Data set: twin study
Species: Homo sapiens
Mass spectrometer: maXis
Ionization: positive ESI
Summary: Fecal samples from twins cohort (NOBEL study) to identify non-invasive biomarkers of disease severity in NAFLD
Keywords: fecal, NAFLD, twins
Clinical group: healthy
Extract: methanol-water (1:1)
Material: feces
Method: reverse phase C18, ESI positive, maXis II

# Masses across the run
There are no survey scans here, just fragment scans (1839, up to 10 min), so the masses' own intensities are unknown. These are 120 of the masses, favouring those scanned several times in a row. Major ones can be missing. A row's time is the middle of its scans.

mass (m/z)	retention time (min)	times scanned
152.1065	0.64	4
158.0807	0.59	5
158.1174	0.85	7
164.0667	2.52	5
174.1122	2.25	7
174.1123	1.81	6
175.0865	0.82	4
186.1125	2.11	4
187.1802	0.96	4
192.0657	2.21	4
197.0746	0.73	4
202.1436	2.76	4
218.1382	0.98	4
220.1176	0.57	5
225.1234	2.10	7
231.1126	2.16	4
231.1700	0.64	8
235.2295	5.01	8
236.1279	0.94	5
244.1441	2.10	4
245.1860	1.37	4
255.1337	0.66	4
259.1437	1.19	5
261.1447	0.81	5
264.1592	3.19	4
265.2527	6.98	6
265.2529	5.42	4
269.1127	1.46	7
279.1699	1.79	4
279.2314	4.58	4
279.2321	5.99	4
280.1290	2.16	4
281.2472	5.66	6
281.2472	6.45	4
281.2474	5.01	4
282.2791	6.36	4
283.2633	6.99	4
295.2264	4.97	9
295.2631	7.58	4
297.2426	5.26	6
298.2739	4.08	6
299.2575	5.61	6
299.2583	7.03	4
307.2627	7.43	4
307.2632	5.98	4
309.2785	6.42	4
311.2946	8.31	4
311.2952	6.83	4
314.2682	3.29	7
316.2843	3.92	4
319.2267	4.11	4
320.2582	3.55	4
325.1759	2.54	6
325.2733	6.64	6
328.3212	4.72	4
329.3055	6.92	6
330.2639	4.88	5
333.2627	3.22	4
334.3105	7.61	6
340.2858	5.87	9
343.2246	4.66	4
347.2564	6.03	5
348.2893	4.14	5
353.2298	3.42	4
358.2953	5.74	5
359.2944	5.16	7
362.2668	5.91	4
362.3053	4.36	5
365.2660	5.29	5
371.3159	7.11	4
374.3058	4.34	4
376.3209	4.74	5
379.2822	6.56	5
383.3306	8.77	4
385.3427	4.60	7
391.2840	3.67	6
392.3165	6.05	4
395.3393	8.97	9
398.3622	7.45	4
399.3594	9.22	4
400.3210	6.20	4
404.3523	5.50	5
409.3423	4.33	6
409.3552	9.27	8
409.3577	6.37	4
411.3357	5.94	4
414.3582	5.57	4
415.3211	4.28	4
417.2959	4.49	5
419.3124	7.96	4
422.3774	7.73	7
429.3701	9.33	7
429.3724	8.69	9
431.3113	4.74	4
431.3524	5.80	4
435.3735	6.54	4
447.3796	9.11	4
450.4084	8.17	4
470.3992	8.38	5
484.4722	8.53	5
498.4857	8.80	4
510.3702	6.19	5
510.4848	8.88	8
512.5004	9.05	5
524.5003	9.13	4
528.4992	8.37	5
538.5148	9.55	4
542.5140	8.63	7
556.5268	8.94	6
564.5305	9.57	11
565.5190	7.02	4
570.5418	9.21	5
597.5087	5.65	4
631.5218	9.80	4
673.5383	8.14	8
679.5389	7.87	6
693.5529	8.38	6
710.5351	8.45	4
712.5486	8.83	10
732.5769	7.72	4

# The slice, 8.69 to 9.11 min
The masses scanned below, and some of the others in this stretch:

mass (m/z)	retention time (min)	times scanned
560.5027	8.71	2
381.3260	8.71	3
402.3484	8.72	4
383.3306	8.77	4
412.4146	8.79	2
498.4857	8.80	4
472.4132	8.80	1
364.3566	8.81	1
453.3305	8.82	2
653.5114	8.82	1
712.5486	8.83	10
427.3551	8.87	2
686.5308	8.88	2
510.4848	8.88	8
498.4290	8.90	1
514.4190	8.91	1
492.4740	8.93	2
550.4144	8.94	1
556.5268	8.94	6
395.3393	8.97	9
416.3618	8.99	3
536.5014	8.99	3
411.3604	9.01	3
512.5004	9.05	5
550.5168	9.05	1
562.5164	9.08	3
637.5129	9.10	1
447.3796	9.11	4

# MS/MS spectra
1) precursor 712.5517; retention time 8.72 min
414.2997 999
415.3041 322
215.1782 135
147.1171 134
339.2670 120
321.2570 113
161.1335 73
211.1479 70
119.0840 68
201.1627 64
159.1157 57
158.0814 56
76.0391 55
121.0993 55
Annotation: Tentatively CCCCCC=CCC=CCCCCCCCC(=O)OC1CCC2(C)C(CCC3C2CC(O)C2(C)C(C(C)CCC(=O)NCC(=O)O)CCC32)C1 or a related isomer (C44H73NO6, [M+H]+). Confidence 0.52.
Possible structures for C44H73NO6 [M+H]+ (probability): CCCCCC=CCC=CCCCCCCCC(=O)OC1CCC2(C)C(CCC3C2CC(O)C2(C)C(C(C)CCC(=O)NCC(=O)O)CCC32)C1, p=0.41; CCCCCC=CCC=CCCCCCCCC(=O)OC1CCC2(C)C(C1)CC(O)C1C2CCC2(C)C(C(C)CCC(=O)NCC(=O)O)CCC12 (in silico), p=0.06; something else, p=0.53
Peaks: 76.0391 C2H6NO2+; 147.1171 C11H15+; 158.0814 C7H12NO3+; 159.1157 C12H15+; 201.1627 C15H21+; 211.1479 C16H19+; 215.1782 C16H23+; 321.2570 C24H33+; 339.2670 C24H35O+; 414.2997 C26H40NO3+

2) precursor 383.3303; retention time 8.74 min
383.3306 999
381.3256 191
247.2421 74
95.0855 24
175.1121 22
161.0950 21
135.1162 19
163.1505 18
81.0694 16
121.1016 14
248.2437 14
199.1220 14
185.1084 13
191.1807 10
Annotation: Tentative composition C27H43O+.

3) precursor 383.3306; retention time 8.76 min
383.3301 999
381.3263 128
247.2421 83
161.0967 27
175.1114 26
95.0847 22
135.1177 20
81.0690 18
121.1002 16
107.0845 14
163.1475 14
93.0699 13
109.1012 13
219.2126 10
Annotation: Tentative composition C27H43O+. Confidence 0.50.
Possible structures for C27H42O [M+H]+ (probability): CC(C)CCCC(C)C1CCC2C3CCC4=CC(=O)CCC4(C)C3=CCC12C, p=0.26; 3,5-cholestadien-7-one, CC(C)CCCC(C)C1CCC2C3C(=O)C=C4C=CCCC4(C)C3CCC12C, p=0.05; something else, p=0.69
Peaks: 81.0690 C6H9+; 93.0699 C7H9+; 95.0847 C7H11+; 107.0845 C8H11+; 109.1012 C8H13+; 121.1002 C9H13+; 161.0967 C11H13O+; 163.1475 C12H19+; 175.1114 C12H15O+; 247.2421 C18H31+ (C9H12O lost)

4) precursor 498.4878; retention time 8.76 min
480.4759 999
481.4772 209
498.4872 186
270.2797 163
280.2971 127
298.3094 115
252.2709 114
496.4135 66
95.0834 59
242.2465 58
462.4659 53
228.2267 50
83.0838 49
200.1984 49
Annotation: A weak lead: Cer 31:0;O2, C31H63NO3, [M+H]+. This scan alone may not settle the call. Confidence 0.61.
Peaks: 242.2465 C15H32NO+; 270.2797 C17H36NO+; 298.3094 C19H40NO+; 462.4659 C31H60NO+ (2 H2O lost); 480.4759 C31H62NO2+ (H2O lost); 498.4872 C31H64NO3+ (precursor)

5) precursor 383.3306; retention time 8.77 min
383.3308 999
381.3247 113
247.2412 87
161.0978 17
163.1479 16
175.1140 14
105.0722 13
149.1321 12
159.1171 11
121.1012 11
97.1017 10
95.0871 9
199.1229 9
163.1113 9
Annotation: Ion C27H43O+, likely [M+H]+ of C27H42O; structure open.

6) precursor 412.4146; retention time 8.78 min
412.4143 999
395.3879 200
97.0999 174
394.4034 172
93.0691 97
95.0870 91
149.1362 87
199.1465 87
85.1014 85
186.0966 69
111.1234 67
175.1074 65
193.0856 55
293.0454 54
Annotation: Ion formula C26H54NO2+; adduct and structure open.

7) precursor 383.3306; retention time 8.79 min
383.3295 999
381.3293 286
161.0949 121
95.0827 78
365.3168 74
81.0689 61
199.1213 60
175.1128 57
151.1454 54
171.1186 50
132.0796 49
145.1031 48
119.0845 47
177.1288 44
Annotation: Tentative composition C27H43O+. This scan alone may not settle the call.

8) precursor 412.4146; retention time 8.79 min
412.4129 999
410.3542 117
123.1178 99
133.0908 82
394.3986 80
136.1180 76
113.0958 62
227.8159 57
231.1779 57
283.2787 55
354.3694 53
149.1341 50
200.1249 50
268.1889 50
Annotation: Tentative composition C26H54NO2+.

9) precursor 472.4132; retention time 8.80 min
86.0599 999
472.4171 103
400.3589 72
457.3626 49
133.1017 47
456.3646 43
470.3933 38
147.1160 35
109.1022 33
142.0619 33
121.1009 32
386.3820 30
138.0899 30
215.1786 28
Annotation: Tentative composition C31H54NO2+. Confidence 0.57.
Possible structures for C31H53NO2 [M+H]+ (probability): CC(C)CCCC(C)C1CCC2C3CC=C4CC(OC(=O)CCCN)CCC4(C)C3CCC12C, p=0.32; something else, p=0.68
Peaks: 86.0599 C4H8NO+; 133.1017 C10H13+; 400.3589 C27H46NO+ (C4H8O lost); 472.4171 C31H54NO2+ (precursor)

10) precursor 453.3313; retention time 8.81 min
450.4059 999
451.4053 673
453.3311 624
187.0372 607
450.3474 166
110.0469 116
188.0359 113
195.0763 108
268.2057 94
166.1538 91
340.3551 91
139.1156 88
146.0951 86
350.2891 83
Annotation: Tentative composition C28H46NaO3+. Another ion of the same compound would help confirm this. Much of the strong signal is not assigned to this ion.

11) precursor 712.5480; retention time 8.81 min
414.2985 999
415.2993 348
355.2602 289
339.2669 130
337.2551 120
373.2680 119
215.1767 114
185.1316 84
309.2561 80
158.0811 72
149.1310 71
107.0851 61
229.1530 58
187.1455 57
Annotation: Tentative composition C44H74NO6+. Confidence 0.54.
Possible structures for C44H73NO6 [M+H]+ (probability): CCCCCC=CCC=CCCCCCCCC(=O)OC1CCC2(C)C(CCC3C2CC(O)C2(C)C(C(C)CCC(=O)NCC(=O)O)CCC32)C1, p=0.34; something else, p=0.66
Peaks: 107.0851 C8H11+; 158.0811 C7H12NO3+; 185.1316 C14H17+; 309.2561 C23H33+; 339.2669 C24H35O+; 355.2602 C24H35O2+; 414.2985 C26H40NO3+

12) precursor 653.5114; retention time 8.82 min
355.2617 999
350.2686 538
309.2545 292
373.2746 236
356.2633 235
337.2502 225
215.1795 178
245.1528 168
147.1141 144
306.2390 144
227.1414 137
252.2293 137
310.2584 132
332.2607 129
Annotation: Ion C42H69O5+, likely [M+H]+ of C42H68O5; structure open. Confidence 0.82. Likely class: Steroids and steroid derivatives. This scan alone may not settle the call.
Possible structures for C42H68O5 [M+H]+ (probability): CCCCCC=CCC=CCCCCCCCC(=O)OC1CCC2(C)C(CCC3C2CC(=O)C2(C)C(C(C)CCC(=O)O)CCC32)C1 (in silico), p=0.15; something else, p=0.85
Peaks: 215.1795 C16H23+; 227.1414 C16H19O+; 245.1528 C16H21O2+; 337.2502 C24H33O+; 355.2617 C24H35O2+; 373.2746 C24H37O3+

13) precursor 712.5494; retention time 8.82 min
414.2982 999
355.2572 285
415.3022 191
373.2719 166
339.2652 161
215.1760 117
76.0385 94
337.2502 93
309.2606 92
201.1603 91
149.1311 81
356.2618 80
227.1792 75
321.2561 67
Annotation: Tentative composition C44H74NO6+. Confidence 0.80.
Possible structures for C44H73NO6 [M+H]+ (probability): CCCCCC=CCC=CCCCCCCCC(=O)OC1CCC2(C)C(CCC3C2CC(O)C2(C)C(C(C)CCC(=O)NCC(=O)O)CCC32)C1, p=0.32; something else, p=0.68
Peaks: 76.0385 C2H6NO2+; 149.1311 C11H17+; 227.1792 C17H23+; 321.2561 C24H33+; 337.2502 C24H33O+; 339.2652 C24H35O+; 373.2719 C24H37O3+; 414.2982 C26H40NO3+

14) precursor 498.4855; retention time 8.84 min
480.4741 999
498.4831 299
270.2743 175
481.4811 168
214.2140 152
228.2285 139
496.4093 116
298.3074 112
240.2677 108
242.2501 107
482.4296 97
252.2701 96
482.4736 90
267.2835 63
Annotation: Likely the lipid Cer 31:0;O2 (C31H63NO3, [M+H]+). Confidence 0.74.
Peaks: 240.2677 C16H34N+; 480.4741 C31H62NO2+ (H2O lost); 498.4831 C31H64NO3+ (precursor)

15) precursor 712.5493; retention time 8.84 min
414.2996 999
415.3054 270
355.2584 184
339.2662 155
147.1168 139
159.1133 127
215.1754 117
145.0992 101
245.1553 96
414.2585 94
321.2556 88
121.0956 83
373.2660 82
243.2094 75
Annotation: Tentative composition C44H74NO6+. Confidence 0.80.
Possible structures for C44H73NO6 [M+H]+ (probability): CCCCCC=CCC=CCCCCCCCC(=O)OC1CCC2(C)C(CCC3C2CC(O)C2(C)C(C(C)CCC(=O)NCC(=O)O)CCC32)C1, p=0.25; something else, p=0.75
Peaks: 147.1168 C11H15+; 243.2094 C18H27+; 321.2556 C24H33+; 339.2662 C24H35O+; 414.2996 C26H40NO3+

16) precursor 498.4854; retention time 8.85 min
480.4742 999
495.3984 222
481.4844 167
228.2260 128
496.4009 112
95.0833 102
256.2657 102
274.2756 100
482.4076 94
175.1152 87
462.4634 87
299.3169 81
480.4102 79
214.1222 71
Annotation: Likely the lipid Cer 31:0;O2 (C31H63NO3, [M+H]+). Confidence 0.74.
Peaks: 462.4634 C31H60NO+ (2 H2O lost); 480.4742 C31H62NO2+ (H2O lost)

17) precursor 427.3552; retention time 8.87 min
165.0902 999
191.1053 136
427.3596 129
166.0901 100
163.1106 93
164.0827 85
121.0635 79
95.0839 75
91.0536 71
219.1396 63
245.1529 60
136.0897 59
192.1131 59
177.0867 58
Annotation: Ion C29H47O2+, likely [M+H]+ of C29H46O2; structure open. Confidence 0.79. Likely class: Prenol lipids.
Possible structures for C29H46O2 [M+H]+ (probability): CC(C)=CCCC(C)=CCCC(C)CCCC1(C)CCc2c(C)c(O)c(C)c(C)c2O1, p=0.15; Cc1c(C)c2c(c(C)c1O)CCC(C)(CCCC(C)CC=CC(C)C=CCC(C)C)O2, p=0.14; CC(C)=CCCC(C)CCCC(C)=CCCC1(C)CCc2c(C)c(O)c(C)c(C)c2O1 (in silico), p=0.03; something else, p=0.68
Peaks: 91.0536 C7H7+; 121.0635 C8H9O+; 163.1106 C11H15O+; 165.0902 C10H13O2+; 191.1053 C12H15O2+; 245.1529 C16H21O2+ (C13H26 lost); 427.3596 C29H47O2+ (precursor)

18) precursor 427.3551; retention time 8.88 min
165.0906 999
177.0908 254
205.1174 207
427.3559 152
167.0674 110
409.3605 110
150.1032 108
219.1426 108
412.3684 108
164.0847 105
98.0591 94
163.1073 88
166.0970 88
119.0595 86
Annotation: Tentative composition C29H47O2+. Confidence 0.86. Likely class: Prenol lipids.
Peaks: 150.1032 C10H14O+•; 165.0906 C10H13O2+; 177.0908 C11H13O2+; 427.3559 C29H47O2+ (precursor)

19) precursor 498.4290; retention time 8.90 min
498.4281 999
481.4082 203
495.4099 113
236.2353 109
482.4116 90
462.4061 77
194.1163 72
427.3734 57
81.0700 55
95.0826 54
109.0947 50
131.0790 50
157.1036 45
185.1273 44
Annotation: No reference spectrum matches. No formula scored well. Precursor loses 2 H2O to 462.4061. Low-mass fragments fit 81.0700 C6H9+.

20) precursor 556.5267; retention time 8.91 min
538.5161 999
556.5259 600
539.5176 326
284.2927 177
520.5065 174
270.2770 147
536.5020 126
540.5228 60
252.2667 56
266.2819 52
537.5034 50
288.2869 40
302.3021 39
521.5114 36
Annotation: Likely the lipid Cer 34:0;O3 (C34H69NO4, [M+H]+). Confidence 0.84.
Peaks: 252.2667 C17H34N+; 266.2819 C18H36N+; 270.2770 C17H36NO+; 284.2927 C18H38NO+; 520.5065 C34H66NO2+ (2 H2O lost); 538.5161 C34H68NO3+ (H2O lost); 556.5259 C34H70NO4+ (precursor)

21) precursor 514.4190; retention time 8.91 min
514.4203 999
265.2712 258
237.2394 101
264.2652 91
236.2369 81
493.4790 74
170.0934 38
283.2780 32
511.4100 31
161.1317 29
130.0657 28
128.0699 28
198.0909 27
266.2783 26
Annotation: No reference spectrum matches. No formula scored well. Low-mass fragments fit 161.1317 C12H17+, 130.0657 C9H8N+.

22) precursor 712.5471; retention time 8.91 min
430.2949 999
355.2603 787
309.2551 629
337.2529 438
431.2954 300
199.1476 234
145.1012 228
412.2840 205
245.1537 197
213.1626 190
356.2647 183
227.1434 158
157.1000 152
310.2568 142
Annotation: Ion C44H74NO6+, likely [M+H]+ of C44H73NO6; structure open. Confidence 0.89. Likely class: Steroids and steroid derivatives.
Possible structures for C44H73NO6 [M+H]+ (probability): CCCCCCCCC=CCCCCCCCC(=O)OC1CCC2(C)C(CCC3C2CC(=O)C2(C)C(C(C)CCC(=O)NCC(=O)O)CCC32)C1 (in silico), p=0.16; something else, p=0.84
Peaks: 145.1012 C11H13+; 157.1000 C12H13+; 199.1476 C15H19+; 213.1626 C16H21+; 227.1434 C16H19O+; 245.1537 C16H21O2+; 309.2551 C23H33+; 337.2529 C24H33O+; 355.2603 C24H35O2+; 412.2840 C26H38NO3+; 430.2949 C26H40NO4+

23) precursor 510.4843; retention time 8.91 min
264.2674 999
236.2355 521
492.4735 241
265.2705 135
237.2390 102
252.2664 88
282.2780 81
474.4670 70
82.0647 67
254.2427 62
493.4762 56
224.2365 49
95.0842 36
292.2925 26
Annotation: A weak lead: Cer 32:1;O2, C32H63NO3, [M+H]+. Confidence 0.59.
Peaks: 82.0647 C5H8N+; 224.2365 C15H30N+; 236.2355 C16H30N+; 252.2664 C17H34N+; 264.2674 C18H34N+; 282.2780 C18H36NO+; 474.4670 C32H60NO+ (2 H2O lost); 492.4735 C32H62NO2+ (H2O lost)

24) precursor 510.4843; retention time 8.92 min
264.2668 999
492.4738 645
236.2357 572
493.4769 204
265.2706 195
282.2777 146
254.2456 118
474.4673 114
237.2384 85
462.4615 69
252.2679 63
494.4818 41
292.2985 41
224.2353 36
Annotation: A weak lead: Cer 32:1;O2, C32H63NO3, [M+H]+. Confidence 0.57.
Peaks: 236.2357 C16H30N+; 252.2679 C17H34N+; 254.2456 C16H32NO+; 264.2668 C18H34N+; 282.2777 C18H36NO+; 292.2985 C20H38N+; 474.4673 C32H60NO+ (2 H2O lost); 492.4738 C32H62NO2+ (H2O lost)

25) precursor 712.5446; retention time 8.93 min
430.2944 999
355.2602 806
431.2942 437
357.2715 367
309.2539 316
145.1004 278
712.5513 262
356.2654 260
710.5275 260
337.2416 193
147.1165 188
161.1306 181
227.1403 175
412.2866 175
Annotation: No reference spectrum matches. No formula scored well. Low-mass fragments fit 147.1165 C11H15+, 145.1004 C11H13+.

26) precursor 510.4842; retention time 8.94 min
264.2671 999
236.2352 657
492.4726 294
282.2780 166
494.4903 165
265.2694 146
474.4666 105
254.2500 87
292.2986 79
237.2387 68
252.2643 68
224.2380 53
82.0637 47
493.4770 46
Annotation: A weak lead: Cer 32:1;O2, C32H63NO3, [M+H]+. Confidence 0.55.
Peaks: 224.2380 C15H30N+; 236.2352 C16H30N+; 264.2671 C18H34N+; 282.2780 C18H36NO+; 292.2986 C20H38N+; 474.4666 C32H60NO+ (2 H2O lost)

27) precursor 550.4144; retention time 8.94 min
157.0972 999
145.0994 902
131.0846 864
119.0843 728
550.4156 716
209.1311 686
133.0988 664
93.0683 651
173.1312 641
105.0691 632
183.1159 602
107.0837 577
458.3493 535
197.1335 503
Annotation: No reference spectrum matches. No formula scored well. Low-mass fragments fit 131.0846 C10H11+, 105.0691 C8H9+.

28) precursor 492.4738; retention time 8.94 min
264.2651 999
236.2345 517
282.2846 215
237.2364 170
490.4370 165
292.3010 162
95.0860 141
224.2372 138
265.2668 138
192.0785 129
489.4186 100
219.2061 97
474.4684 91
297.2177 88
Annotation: Elutes with scan 23, and together they fit one molecule, C32H63NO3, as [M+H]+ there and [M+H-H2O]+ here. From this scan alone: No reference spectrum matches. No formula scored well. Low-mass fragments fit 95.0860 C7H11+.

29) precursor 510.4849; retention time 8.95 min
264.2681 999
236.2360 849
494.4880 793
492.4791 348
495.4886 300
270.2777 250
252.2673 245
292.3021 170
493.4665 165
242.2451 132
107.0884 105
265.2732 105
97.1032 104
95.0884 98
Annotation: Likely the lipid Cer 32:1;O2 (C32H63NO3, [M+H]+). Confidence 0.74.
Peaks: 236.2360 C16H30N+; 252.2673 C17H34N+; 264.2681 C18H34N+; 270.2777 C17H36NO+; 492.4791 C32H62NO2+ (H2O lost)

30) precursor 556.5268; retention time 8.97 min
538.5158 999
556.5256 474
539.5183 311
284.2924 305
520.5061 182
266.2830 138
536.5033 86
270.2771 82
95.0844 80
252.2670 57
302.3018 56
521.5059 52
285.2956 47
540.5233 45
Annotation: Likely the lipid Cer 34:0;O3 (C34H69NO4, [M+H]+). Confidence 0.85.
Peaks: 95.0844 C7H11+; 252.2670 C17H34N+; 266.2830 C18H36N+; 270.2771 C17H36NO+; 284.2924 C18H38NO+; 520.5061 C34H66NO2+ (2 H2O lost); 538.5158 C34H68NO3+ (H2O lost); 556.5256 C34H70NO4+ (precursor)

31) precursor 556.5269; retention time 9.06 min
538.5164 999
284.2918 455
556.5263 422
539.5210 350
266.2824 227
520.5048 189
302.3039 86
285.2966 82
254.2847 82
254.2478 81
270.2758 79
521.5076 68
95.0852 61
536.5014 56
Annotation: Likely the lipid Cer 34:0;O3 (C34H69NO4, [M+H]+). Confidence 0.86.
Peaks: 95.0852 C7H11+; 254.2478 C16H32NO+; 254.2847 C17H36N+; 266.2824 C18H36N+; 302.3039 C18H40NO2+; 520.5048 C34H66NO2+ (2 H2O lost); 538.5164 C34H68NO3+ (H2O lost); 556.5263 C34H70NO4+ (precursor)

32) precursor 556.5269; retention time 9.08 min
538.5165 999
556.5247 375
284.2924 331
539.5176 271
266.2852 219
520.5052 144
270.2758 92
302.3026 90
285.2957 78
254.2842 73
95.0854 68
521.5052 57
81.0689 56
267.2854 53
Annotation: Likely the lipid Cer 34:0;O3 (C34H69NO4, [M+H]+). Confidence 0.85.
Peaks: 81.0689 C6H9+; 95.0854 C7H11+; 254.2842 C17H36N+; 266.2852 C18H36N+; 284.2924 C18H38NO+; 302.3026 C18H40NO2+; 520.5052 C34H66NO2+ (2 H2O lost); 538.5165 C34H68NO3+ (H2O lost); 556.5247 C34H70NO4+ (precursor)

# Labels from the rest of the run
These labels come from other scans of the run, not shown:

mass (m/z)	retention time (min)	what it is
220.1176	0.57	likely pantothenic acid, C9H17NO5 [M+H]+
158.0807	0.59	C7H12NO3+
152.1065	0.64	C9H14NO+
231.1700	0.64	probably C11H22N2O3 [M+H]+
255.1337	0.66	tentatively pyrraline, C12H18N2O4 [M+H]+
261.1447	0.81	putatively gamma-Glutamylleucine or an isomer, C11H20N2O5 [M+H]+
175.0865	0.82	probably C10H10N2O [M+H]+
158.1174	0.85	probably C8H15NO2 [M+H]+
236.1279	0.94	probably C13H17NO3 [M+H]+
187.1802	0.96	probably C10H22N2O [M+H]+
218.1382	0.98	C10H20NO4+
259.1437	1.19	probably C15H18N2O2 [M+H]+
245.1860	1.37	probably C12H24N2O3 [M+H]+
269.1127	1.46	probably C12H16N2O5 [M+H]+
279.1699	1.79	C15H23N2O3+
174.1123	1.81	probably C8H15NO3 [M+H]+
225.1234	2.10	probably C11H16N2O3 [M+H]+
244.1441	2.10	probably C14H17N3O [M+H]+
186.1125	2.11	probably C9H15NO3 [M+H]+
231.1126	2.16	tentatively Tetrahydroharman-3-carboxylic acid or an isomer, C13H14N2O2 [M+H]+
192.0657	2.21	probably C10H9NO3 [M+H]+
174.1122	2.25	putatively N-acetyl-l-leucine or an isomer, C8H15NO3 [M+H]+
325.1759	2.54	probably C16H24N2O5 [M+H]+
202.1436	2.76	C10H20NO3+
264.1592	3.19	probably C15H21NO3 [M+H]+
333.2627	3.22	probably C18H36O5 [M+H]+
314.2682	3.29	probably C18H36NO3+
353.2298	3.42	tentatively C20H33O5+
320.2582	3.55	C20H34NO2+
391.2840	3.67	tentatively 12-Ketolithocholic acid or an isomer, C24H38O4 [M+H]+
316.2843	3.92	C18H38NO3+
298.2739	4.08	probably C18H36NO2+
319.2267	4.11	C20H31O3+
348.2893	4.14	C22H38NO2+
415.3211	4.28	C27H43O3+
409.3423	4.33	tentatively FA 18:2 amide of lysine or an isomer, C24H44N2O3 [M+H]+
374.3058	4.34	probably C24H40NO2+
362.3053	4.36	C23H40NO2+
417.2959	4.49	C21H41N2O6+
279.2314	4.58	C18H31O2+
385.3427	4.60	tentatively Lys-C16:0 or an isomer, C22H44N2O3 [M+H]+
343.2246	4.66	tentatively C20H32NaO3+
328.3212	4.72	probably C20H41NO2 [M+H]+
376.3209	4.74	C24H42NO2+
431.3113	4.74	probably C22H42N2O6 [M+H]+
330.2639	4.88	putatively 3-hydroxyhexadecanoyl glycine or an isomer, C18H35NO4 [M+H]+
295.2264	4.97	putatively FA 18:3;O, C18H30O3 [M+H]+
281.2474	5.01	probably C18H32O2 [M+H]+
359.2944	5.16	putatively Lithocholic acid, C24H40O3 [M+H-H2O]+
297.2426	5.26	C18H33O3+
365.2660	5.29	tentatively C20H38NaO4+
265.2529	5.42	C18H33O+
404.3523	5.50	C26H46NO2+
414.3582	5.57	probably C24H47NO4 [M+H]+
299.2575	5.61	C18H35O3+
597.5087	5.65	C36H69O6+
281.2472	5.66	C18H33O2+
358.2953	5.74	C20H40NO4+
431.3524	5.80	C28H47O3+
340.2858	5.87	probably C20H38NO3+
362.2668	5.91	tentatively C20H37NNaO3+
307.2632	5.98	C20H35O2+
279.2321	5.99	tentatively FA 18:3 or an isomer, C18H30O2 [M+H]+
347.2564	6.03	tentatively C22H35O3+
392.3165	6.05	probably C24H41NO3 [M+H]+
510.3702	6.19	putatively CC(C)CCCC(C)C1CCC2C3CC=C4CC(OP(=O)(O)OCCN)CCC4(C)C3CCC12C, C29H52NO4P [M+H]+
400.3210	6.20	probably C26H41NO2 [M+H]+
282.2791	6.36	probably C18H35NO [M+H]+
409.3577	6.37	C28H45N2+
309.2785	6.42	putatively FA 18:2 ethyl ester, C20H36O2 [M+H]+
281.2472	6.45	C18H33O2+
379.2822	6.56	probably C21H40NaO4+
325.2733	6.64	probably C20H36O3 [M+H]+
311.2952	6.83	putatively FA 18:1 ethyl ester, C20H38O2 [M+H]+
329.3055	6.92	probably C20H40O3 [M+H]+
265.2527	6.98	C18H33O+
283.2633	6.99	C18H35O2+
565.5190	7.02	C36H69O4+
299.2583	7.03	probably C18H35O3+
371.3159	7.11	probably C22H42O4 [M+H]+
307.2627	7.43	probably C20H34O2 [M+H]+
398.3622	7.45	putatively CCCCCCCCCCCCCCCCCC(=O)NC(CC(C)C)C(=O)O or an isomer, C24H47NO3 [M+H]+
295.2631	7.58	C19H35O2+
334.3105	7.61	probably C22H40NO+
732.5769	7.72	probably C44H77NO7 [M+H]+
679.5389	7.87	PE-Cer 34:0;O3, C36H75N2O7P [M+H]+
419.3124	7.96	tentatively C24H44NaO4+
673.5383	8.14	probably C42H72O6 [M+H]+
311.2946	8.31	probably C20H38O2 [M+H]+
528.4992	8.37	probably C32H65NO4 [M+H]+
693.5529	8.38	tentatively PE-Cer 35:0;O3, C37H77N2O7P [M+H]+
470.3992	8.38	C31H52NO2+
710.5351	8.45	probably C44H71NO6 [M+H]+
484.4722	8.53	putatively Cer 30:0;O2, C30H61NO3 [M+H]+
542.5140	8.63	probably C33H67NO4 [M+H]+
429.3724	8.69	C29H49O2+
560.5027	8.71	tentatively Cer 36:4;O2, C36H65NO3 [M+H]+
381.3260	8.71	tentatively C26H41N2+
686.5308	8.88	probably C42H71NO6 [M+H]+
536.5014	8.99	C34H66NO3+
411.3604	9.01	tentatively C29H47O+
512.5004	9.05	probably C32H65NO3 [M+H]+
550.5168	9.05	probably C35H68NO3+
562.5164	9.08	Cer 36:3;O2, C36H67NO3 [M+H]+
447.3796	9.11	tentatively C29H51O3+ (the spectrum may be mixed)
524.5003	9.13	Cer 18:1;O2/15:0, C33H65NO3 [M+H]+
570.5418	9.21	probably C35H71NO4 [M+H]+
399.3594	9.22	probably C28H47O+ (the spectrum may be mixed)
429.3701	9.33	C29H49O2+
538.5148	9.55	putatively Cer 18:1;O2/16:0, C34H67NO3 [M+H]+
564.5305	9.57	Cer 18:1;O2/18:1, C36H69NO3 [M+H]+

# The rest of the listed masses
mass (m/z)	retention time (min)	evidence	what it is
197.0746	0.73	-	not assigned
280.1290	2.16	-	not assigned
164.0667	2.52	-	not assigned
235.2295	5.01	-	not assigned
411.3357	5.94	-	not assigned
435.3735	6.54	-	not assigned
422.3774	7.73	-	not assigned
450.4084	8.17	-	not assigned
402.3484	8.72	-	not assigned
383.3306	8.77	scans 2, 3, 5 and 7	probably C27H42O [M+H]+
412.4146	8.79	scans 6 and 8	probably C26H54NO2+
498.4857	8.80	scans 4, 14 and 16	likely Cer 31:0;O2, C31H63NO3 [M+H]+
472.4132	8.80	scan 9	tentatively C31H54NO2+
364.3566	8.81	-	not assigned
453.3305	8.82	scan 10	tentatively C28H46NaO3+ (the spectrum may be mixed)
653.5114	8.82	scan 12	probably C42H68O5 [M+H]+
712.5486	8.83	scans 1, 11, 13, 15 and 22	tentatively CCCCCC=CCC=CCCCCCCCC(=O)OC1CCC2(C)C(CCC3C2CC(O)C2(C)C(C(C)CCC(=O)NCC(=O)O)CCC32)C1 or an isomer, C44H73NO6 [M+H]+
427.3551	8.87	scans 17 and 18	probably C29H46O2 [M+H]+
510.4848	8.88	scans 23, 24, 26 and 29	likely Cer 32:1;O2, C32H63NO3 [M+H]+
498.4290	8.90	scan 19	not assigned
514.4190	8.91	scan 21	not assigned
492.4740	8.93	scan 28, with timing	probably [M+H-H2O]+ of the molecule that gives 510.4848 (likely Cer 32:1;O2)
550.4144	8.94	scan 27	not assigned
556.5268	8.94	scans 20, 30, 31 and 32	likely Cer 34:0;O3, C34H69NO4 [M+H]+
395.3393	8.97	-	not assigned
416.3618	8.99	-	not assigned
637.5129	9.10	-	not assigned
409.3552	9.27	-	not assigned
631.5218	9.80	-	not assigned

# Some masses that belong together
- At 8.88 min, 2 masses probably come from one molecule, likely Cer 32:1;O2 (C32H63NO3): 510.4848 [M+H]+ and 492.4740 [M+H-H2O]+.